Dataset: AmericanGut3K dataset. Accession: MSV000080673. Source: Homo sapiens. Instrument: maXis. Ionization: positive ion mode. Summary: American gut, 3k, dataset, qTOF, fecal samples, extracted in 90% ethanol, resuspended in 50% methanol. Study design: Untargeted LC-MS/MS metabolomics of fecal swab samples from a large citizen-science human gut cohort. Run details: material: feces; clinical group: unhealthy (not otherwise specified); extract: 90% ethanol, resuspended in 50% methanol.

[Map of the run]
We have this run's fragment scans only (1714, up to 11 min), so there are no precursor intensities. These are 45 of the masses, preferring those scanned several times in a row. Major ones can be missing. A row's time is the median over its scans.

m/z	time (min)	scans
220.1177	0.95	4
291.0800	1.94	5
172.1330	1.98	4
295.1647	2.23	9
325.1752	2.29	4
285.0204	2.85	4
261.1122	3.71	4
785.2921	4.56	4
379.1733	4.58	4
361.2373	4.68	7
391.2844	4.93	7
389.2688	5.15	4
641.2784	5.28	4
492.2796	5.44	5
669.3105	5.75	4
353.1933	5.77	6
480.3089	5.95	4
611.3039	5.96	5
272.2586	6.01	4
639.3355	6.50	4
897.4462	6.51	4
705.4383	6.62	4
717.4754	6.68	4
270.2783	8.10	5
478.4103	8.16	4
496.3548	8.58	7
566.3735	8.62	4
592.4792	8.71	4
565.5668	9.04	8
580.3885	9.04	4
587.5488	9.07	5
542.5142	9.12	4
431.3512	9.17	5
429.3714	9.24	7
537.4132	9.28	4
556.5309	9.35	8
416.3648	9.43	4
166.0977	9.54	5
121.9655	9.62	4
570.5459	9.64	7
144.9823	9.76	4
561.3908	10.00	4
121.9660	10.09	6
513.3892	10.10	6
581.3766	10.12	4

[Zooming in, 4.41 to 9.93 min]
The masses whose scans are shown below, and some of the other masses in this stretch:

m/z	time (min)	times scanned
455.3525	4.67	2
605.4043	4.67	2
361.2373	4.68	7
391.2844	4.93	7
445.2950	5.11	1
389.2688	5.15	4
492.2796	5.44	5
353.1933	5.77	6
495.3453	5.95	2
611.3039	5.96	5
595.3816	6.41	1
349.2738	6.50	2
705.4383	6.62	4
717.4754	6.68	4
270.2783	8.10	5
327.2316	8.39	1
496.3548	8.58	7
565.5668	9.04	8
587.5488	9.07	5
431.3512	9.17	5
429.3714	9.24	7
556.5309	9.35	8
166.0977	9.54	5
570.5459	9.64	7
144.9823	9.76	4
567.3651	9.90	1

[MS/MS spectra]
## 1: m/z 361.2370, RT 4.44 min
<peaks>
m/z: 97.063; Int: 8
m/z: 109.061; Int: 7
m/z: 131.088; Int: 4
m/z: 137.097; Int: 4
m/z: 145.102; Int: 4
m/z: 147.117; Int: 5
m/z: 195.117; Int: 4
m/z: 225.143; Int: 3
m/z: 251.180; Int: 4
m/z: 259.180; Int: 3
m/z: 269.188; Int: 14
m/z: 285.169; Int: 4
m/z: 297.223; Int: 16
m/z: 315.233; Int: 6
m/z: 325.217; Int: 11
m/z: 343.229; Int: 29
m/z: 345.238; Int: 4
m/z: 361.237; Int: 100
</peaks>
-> Losses from the precursor: 2 H2O to 325.217, CH2O2 to 315.233. Ion formula C22H33O4+; adduct and structure open. This scan alone may not settle the call.

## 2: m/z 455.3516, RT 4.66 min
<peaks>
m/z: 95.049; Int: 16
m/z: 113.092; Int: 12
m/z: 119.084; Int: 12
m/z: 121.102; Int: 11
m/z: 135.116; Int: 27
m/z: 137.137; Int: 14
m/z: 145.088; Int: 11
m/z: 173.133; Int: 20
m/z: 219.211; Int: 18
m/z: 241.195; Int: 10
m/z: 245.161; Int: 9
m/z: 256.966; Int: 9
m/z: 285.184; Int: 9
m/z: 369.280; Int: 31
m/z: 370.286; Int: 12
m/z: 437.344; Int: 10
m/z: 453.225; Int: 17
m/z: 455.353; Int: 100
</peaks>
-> Assigned product ions: 369.280 C25H37O2+, 135.116 C10H15+. Ion formula C30H47O3+; adduct and structure open.

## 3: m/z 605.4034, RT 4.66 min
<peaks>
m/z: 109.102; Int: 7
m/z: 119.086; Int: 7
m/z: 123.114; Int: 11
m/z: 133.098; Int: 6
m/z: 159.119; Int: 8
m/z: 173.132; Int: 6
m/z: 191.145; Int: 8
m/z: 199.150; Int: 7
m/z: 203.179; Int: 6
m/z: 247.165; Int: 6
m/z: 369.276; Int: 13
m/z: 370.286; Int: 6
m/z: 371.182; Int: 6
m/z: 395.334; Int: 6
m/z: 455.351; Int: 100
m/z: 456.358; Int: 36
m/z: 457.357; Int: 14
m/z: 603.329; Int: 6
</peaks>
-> Assigned ions: 455.351 C30H47O3+, 369.276 C25H37O2+, 109.102 C8H13+. Ion formula C35H57O8+; adduct and structure open. (p = 0.93)

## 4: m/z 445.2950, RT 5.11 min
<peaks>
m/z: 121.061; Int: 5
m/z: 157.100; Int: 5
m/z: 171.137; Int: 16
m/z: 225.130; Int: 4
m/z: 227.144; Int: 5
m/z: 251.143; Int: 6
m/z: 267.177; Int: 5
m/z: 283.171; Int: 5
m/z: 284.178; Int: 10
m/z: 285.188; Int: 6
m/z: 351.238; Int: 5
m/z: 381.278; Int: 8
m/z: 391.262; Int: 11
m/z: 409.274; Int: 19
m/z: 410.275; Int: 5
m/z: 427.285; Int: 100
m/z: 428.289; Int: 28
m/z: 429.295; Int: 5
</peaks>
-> Assigned product ions: 427.285 C27H39O4+, 409.274 C27H37O3+. Ion formula C27H41O5+; adduct and structure open. (p = 0.98) Likely class: Steroids and steroid derivatives.

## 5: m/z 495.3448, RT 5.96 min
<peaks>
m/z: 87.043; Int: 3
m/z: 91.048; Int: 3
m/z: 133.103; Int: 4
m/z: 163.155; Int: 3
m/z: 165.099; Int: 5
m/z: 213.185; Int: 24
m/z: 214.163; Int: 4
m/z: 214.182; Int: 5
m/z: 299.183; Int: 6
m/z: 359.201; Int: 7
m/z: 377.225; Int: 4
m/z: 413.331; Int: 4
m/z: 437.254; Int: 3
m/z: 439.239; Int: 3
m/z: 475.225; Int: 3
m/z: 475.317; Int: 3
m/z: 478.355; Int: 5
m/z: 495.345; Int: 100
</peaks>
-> Ion formula C30H48NaO4+; adduct and structure open. This ion alone may not settle the call.

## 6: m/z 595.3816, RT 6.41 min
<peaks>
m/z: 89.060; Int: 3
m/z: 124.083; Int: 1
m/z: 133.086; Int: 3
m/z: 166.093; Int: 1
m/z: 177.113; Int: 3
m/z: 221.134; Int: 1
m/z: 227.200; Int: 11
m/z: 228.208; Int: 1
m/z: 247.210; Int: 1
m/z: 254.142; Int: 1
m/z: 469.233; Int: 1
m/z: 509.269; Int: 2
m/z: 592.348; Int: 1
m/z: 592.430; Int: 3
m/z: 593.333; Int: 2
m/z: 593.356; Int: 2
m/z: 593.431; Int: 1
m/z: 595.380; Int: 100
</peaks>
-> Likely formula C31H56O9 ([M+Na]+, ion C31H56NaO9+). This ion alone may not settle the call. (p = 0.91)

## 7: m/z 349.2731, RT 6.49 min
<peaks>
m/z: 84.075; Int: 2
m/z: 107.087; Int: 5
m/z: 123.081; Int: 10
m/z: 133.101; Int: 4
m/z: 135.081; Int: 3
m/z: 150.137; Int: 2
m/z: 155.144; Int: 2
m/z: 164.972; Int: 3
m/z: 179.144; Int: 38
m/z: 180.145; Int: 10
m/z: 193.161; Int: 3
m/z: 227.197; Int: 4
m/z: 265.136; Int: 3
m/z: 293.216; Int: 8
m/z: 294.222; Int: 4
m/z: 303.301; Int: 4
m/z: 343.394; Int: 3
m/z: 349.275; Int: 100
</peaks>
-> Assigned ions: 179.144 C12H19O+, 123.081 C8H11O+. Ion formula C22H37O3+; adduct and structure open. (p = 0.95).
Chance of each structure for C22H36O3 [M+H]+: 12,15-Epoxy-13,14-dimethyleicosa-10,12,14-trienoic acid, CCCCCc1oc(C=CCCCCCCCCC(=O)O)c(C)c1C, p=0.19 | CCCC=Cc1oc(CCCCCCCCCCC(=O)O)c(C)c1C, p=0.16 | other, p=0.65

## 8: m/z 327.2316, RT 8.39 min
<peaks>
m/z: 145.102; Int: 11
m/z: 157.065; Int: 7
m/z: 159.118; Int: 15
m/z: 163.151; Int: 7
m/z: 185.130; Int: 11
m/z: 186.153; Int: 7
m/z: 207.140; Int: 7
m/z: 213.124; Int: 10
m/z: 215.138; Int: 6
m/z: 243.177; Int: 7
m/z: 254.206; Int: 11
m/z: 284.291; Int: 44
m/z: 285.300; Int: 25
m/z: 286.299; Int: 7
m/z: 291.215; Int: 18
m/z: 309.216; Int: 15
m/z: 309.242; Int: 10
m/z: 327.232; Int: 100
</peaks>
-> Ion formula probably C22H31O2+.

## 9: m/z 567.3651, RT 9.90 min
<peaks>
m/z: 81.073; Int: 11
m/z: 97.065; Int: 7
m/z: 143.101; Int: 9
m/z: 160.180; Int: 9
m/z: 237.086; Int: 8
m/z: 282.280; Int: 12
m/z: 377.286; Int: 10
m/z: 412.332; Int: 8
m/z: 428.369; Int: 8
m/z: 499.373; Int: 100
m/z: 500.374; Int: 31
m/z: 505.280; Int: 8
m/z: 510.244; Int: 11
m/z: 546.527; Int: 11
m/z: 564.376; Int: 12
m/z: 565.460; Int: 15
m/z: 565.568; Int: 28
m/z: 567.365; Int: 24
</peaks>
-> Low-mass fragments fit 160.180 C8H22N3+, 97.065 C6H9O+. Formula: undetermined. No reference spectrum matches.

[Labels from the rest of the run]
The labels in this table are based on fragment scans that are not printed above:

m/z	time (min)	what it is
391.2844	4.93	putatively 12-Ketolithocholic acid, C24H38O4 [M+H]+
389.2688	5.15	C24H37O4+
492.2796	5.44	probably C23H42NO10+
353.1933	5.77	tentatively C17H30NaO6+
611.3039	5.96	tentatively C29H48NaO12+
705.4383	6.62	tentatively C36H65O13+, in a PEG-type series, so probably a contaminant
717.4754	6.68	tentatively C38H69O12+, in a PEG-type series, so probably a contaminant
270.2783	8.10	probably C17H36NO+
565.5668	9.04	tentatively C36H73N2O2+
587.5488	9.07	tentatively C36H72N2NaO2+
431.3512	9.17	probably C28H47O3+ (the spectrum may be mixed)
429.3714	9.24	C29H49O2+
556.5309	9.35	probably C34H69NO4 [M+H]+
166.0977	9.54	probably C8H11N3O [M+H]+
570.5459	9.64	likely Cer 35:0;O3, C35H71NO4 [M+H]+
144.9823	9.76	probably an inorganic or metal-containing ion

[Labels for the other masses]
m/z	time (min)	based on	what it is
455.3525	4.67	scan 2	probably C30H47O3+
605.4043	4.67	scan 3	C35H57O8+
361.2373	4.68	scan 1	probably C22H33O4+
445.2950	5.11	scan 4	C27H41O5+
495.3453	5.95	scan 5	probably C30H48NaO4+
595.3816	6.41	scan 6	probably C31H56O9 [M+Na]+
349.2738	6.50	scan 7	C22H37O3+
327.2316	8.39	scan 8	tentatively C22H31O2+
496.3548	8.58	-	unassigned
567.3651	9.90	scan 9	unassigned